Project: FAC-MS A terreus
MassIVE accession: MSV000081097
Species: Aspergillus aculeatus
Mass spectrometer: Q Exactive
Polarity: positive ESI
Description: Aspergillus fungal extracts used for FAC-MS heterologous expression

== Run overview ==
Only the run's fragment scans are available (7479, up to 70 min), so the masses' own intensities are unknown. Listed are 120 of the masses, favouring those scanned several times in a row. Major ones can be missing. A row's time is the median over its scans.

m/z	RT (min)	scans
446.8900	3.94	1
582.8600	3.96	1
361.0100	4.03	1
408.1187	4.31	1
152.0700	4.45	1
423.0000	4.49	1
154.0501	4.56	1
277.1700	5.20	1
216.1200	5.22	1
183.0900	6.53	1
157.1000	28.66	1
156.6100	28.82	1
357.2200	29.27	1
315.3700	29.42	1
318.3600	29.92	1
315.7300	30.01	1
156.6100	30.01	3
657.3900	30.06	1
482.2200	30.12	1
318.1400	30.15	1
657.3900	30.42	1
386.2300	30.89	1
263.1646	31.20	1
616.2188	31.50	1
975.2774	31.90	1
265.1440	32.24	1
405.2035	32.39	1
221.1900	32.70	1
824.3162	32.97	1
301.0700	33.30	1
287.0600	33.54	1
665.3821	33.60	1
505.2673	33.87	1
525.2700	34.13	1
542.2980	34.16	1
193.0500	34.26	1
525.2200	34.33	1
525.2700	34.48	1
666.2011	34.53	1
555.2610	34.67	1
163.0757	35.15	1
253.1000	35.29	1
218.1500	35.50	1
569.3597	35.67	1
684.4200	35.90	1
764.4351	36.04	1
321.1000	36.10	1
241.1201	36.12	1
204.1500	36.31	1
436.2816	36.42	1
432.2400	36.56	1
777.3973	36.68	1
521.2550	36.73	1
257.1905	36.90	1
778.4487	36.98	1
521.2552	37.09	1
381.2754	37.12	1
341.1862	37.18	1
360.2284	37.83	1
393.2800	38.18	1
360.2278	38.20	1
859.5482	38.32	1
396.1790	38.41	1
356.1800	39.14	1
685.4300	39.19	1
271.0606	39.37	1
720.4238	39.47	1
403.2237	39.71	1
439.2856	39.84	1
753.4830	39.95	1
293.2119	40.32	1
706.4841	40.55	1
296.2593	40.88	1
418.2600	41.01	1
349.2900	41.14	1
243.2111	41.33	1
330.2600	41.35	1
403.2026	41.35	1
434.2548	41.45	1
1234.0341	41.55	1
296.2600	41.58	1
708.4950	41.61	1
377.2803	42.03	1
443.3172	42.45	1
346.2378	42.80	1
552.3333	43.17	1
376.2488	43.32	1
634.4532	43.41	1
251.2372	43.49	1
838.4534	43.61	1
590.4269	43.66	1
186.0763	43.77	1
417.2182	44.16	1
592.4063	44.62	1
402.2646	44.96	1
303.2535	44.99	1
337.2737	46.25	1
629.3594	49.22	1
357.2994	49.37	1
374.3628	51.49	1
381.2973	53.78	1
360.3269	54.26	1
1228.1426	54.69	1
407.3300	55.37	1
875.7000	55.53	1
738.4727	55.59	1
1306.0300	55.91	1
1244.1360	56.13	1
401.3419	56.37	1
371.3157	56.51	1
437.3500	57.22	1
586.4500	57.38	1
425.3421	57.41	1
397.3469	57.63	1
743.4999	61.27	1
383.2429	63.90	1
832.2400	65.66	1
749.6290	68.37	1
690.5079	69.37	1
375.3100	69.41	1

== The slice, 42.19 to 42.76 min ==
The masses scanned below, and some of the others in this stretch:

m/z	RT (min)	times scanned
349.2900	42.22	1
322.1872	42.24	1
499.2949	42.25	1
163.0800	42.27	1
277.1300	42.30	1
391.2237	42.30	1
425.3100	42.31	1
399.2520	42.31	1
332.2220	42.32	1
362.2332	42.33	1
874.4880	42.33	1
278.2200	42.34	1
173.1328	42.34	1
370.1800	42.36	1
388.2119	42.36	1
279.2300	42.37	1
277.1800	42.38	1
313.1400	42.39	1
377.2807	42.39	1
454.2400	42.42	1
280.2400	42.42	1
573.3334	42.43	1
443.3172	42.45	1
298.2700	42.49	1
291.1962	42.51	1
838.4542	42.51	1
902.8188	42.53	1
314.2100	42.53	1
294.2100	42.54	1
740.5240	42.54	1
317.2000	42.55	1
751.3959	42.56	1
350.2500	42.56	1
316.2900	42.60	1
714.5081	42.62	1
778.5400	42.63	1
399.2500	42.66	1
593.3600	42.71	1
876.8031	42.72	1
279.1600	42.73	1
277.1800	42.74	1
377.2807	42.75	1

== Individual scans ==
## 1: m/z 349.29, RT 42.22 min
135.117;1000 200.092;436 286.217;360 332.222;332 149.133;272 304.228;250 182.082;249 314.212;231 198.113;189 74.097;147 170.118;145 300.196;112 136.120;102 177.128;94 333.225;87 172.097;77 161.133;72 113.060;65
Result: Fragments with one fitting formula: 161.133 C12H17+, 113.060 C6H9O2+, 74.097 C4H12N+.

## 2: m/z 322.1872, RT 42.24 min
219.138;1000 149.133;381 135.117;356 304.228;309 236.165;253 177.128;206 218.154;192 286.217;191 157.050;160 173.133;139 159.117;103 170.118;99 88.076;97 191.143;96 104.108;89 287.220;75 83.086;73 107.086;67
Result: Fragments with one fitting formula: 107.086 C8H11+, 104.108 C5H14NO+, 88.076 C4H10NO+, 83.086 C6H11+.

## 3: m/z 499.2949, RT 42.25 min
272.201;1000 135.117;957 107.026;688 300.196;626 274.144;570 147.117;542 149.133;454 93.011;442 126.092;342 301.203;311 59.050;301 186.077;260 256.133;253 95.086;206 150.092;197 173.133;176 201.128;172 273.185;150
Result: Fragments with one fitting formula: 147.117 C11H15+, 126.092 C7H12NO+, 95.086 C7H11+, 59.050 C3H7O+.

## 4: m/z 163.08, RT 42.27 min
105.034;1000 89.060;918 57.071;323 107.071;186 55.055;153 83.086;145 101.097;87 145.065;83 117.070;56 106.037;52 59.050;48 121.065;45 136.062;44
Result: Fragments with one fitting formula: 101.097 C6H13O+, 89.060 C4H9O2+, 83.086 C6H11+, 57.071 C4H9+.

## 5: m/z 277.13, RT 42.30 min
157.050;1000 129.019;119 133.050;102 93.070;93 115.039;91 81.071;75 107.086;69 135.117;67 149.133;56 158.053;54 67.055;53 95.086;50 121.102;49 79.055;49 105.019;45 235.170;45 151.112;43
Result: Fragments with one fitting formula: 115.039 C5H7O3+, 107.086 C8H11+, 95.086 C7H11+, 93.070 C7H9+, 81.071 C6H9+, 67.055 C5H7+.

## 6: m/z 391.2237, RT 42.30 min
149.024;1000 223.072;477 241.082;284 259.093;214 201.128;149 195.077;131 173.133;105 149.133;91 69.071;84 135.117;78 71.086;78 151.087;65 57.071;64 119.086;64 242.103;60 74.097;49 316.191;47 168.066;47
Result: Fragments with one fitting formula: 119.086 C9H11+, 71.086 C5H11+, 69.071 C5H9+, 57.071 C4H9+.

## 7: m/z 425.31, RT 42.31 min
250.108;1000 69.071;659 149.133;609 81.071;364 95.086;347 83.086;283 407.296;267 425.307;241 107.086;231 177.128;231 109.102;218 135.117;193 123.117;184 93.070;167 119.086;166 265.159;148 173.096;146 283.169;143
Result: Fragments with one fitting formula: 123.117 C9H15+, 119.086 C9H11+, 109.102 C8H13+, 107.086 C8H11+, 95.086 C7H11+, 93.070 C7H9+, 83.086 C6H11+, 81.071 C6H9+, 69.071 C5H9+.

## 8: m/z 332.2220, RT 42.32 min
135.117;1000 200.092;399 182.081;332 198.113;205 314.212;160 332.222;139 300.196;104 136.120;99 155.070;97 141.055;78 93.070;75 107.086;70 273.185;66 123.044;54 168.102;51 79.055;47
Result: Fragments with one fitting formula: 123.044 C7H7O2+, 107.086 C8H11+, 93.070 C7H9+.

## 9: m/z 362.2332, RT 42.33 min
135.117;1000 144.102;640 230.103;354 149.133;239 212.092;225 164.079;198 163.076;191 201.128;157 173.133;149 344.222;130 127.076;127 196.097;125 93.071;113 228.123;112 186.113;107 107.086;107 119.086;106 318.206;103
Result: Fragments with one fitting formula: 127.076 C7H11O2+, 119.086 C9H11+, 107.086 C8H11+, 93.071 C7H9+.

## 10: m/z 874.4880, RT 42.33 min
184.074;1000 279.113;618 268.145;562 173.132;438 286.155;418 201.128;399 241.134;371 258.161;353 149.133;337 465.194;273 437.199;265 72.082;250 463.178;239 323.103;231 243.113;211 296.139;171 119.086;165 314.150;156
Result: Fragments with one fitting formula: 119.086 C9H11+, 72.082 C4H10N+.

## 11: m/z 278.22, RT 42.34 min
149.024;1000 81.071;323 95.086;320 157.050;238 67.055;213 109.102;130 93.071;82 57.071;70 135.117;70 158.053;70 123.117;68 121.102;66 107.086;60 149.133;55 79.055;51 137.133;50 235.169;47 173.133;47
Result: Best ion formula, uncertain: C18H29O2+. What was isolated is the M+1 isotope of that ion.

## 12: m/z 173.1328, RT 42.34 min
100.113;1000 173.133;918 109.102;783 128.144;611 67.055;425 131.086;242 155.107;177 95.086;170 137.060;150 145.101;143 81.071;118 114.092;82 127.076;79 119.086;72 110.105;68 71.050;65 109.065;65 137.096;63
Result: Fragments with one fitting formula: 145.101 C11H13+, 131.086 C10H11+, 119.086 C9H11+, 95.086 C7H11+, 81.071 C6H9+, 67.055 C5H7+.

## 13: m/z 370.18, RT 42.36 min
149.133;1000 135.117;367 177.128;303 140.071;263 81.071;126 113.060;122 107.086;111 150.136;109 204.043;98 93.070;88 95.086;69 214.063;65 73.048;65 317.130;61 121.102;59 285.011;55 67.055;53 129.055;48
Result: Fragments with one fitting formula: 121.102 C9H13+, 113.060 C6H9O2+, 107.086 C8H11+, 95.086 C7H11+, 93.070 C7H9+, 81.071 C6H9+, 67.055 C5H7+.

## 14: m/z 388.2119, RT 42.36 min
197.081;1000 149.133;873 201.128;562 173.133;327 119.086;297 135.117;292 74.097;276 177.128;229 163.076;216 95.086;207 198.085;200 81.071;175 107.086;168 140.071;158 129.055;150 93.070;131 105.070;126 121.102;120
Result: Fragments with one fitting formula: 121.102 C9H13+, 119.086 C9H11+, 107.086 C8H11+, 105.070 C8H9+, 95.086 C7H11+, 93.070 C7H9+, 81.071 C6H9+, 74.097 C4H12N+.

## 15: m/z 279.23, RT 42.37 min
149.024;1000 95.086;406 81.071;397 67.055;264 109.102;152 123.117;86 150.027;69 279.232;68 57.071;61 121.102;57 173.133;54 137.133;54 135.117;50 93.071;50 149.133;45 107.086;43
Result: Fragments with one fitting formula: 67.055 C5H7+, 57.071 C4H9+.

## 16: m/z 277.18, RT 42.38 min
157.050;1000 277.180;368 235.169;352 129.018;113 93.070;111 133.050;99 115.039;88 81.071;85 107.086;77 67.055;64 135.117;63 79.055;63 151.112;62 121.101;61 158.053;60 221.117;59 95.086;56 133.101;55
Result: Fragments with one fitting formula: 133.101 C10H13+, 121.101 C9H13+, 115.039 C5H7O3+, 107.086 C8H11+, 95.086 C7H11+, 93.070 C7H9+, 81.071 C6H9+, 79.055 C6H7+, 67.055 C5H7+.

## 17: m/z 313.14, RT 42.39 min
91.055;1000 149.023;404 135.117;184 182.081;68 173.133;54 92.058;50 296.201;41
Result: Fragments with one fitting formula: 91.055 C7H7+.

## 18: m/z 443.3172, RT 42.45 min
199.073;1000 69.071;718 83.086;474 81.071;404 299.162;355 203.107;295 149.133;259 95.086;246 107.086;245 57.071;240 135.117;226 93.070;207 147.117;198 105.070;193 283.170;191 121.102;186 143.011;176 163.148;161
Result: Fragments with one fitting formula: 163.148 C12H19+, 147.117 C11H15+, 121.102 C9H13+, 107.086 C8H11+, 105.070 C8H9+, 95.086 C7H11+, 93.070 C7H9+, 83.086 C6H11+, 81.071 C6H9+, 69.071 C5H9+, 57.071 C4H9+.

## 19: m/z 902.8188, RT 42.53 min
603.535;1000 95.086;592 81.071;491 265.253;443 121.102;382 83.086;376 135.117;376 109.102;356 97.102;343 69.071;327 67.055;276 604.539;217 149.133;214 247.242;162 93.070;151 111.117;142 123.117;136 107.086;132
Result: Lipid: TG 54:3 (C57H104O6, [M+NH4]+). Sum composition; the individual chains are not resolved.
Fragment ions: 603.535 C39H71O4+; 265.253 C18H33O+; 247.242 C18H31+; 123.117 C9H15+; 121.102 C9H13+; 111.117 C8H15+; 109.102 C8H13+; 107.086 C8H11+; 97.102 C7H13+; 95.086 C7H11+; 93.070 C7H9+; 83.086 C6H11+; 81.071 C6H9+; 69.071 C5H9+; 67.055 C5H7+

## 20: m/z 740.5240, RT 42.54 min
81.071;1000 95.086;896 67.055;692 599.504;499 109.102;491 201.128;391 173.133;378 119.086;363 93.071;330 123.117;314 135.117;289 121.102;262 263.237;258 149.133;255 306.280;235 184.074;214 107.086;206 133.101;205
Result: Formula only (level 4): ion C41H75NO8P+; adduct uncertain.
Fragment ions: 599.504 C39H67O4+; 306.280 C20H36NO+; 263.237 C18H31O+; 201.128 C14H17O+; 184.074 C5H15NO4P+; 133.101 C10H13+; 123.117 C9H15+; 121.102 C9H13+; 119.086 C9H11+; 109.102 C8H13+; 107.086 C8H11+; 95.086 C7H11+; 93.071 C7H9+; 81.071 C6H9+; 67.055 C5H7+

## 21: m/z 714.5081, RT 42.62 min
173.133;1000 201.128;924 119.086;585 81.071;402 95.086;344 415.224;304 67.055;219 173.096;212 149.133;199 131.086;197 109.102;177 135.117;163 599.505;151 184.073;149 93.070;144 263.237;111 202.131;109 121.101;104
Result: Fragments with one fitting formula: 131.086 C10H11+, 121.101 C9H13+, 119.086 C9H11+, 109.102 C8H13+, 95.086 C7H11+, 93.070 C7H9+, 81.071 C6H9+, 67.055 C5H7+.

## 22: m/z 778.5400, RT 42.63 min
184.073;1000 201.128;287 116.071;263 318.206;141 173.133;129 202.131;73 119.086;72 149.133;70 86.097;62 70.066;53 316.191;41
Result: Lipid: PC 36:6 (C44H76NO8P, [M+H]+). Sum composition; the individual chains are not resolved.
Fragment ions: 316.191 C12H31NO6P+; 201.128 C14H17O+; 184.073 C5H15NO4P+; 119.086 C9H11+; 116.071 C5H10NO2+; 86.097 C5H12N+; 70.066 C4H8N+

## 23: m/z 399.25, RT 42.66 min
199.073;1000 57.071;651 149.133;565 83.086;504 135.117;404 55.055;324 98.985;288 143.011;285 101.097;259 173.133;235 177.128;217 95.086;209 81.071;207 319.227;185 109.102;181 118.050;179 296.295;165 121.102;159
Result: Fragments with one fitting formula: 121.102 C9H13+, 118.050 C4H8NO3+, 109.102 C8H13+, 101.097 C6H13O+, 95.086 C7H11+, 83.086 C6H11+, 81.071 C6H9+, 57.071 C4H9+, 55.055 C4H7+. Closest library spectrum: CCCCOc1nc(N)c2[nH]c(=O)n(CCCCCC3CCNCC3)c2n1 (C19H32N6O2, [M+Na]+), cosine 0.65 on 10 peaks; too weak to name it.

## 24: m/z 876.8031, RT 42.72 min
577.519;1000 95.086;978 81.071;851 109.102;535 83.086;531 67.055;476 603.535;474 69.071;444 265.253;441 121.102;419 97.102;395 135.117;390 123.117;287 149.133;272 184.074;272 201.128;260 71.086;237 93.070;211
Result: Lipid: TG 52:2 (C55H102O6, [M+NH4]+). Sum composition; the individual chains are not resolved.
Fragment ions: 603.535 C39H71O4+; 577.519 C37H69O4+; 265.253 C18H33O+; 201.128 C14H17O+; 123.117 C9H15+; 121.102 C9H13+; 109.102 C8H13+; 97.102 C7H13+; 95.086 C7H11+; 93.070 C7H9+; 83.086 C6H11+; 81.071 C6H9+; 71.086 C5H11+; 69.071 C5H9+; 67.055 C5H7+

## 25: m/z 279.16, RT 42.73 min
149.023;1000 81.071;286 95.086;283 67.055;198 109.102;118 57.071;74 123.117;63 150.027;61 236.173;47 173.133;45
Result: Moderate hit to Dibutyl phthalate, CCCCOC(=O)c1ccccc1C(=O)OCCCC; C16H22O4 as [M+H]+. The formula is firmer than the structure.
Fragment ions: 149.023 C8H5O3+; 123.117 C9H15+; 109.102 C8H13+; 95.086 C7H11+; 81.071 C6H9+; 67.055 C5H7+

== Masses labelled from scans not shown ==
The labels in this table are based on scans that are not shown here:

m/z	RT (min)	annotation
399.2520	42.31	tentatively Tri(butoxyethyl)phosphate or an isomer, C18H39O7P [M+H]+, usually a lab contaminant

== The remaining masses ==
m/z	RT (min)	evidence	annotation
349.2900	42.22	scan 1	not assigned
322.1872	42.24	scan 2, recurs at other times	not assigned (perhaps background, or a peak's tail)
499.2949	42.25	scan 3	not assigned
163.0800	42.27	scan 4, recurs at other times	not assigned (perhaps background, or a peak's tail)
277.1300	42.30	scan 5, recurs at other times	not assigned (perhaps background, or a peak's tail)
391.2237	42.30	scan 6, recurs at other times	not assigned (perhaps background, or a peak's tail)
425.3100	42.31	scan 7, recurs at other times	not assigned (perhaps background, or a peak's tail)
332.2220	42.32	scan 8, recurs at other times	not assigned (perhaps background, or a peak's tail)
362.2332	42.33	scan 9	not assigned
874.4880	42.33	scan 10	not assigned
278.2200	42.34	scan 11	perhaps an isotope peak of C18H29O2+
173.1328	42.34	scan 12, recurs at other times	not assigned (perhaps background, or a peak's tail)
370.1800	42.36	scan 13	not assigned
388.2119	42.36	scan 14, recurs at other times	not assigned (perhaps background, or a peak's tail)
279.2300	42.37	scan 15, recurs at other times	not assigned (perhaps background, or a peak's tail)
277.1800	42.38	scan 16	not assigned
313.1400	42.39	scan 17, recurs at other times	not assigned (perhaps background, or a peak's tail)
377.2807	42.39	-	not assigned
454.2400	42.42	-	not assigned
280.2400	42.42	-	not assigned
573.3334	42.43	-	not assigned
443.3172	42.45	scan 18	not assigned
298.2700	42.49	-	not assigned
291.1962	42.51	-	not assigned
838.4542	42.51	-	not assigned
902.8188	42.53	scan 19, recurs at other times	TG 54:3, C57H104O6 [M+NH4]+ (perhaps background, or a peak's tail)
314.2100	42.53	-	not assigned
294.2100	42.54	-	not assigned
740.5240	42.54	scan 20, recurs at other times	C41H75NO8P+ (perhaps background, or a peak's tail)
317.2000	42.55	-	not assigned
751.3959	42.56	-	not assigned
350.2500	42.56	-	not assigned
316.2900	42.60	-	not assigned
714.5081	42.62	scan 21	not assigned
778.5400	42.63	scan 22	PC 36:6, C44H76NO8P [M+H]+
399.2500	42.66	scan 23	not assigned
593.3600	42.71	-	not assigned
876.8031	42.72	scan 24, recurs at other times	TG 52:2, C55H102O6 [M+NH4]+ (perhaps background, or a peak's tail)
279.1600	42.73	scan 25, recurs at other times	tentatively Dibutyl phthalate or an isomer, C16H22O4 [M+H]+, usually a lab contaminant (perhaps background, or a peak's tail)
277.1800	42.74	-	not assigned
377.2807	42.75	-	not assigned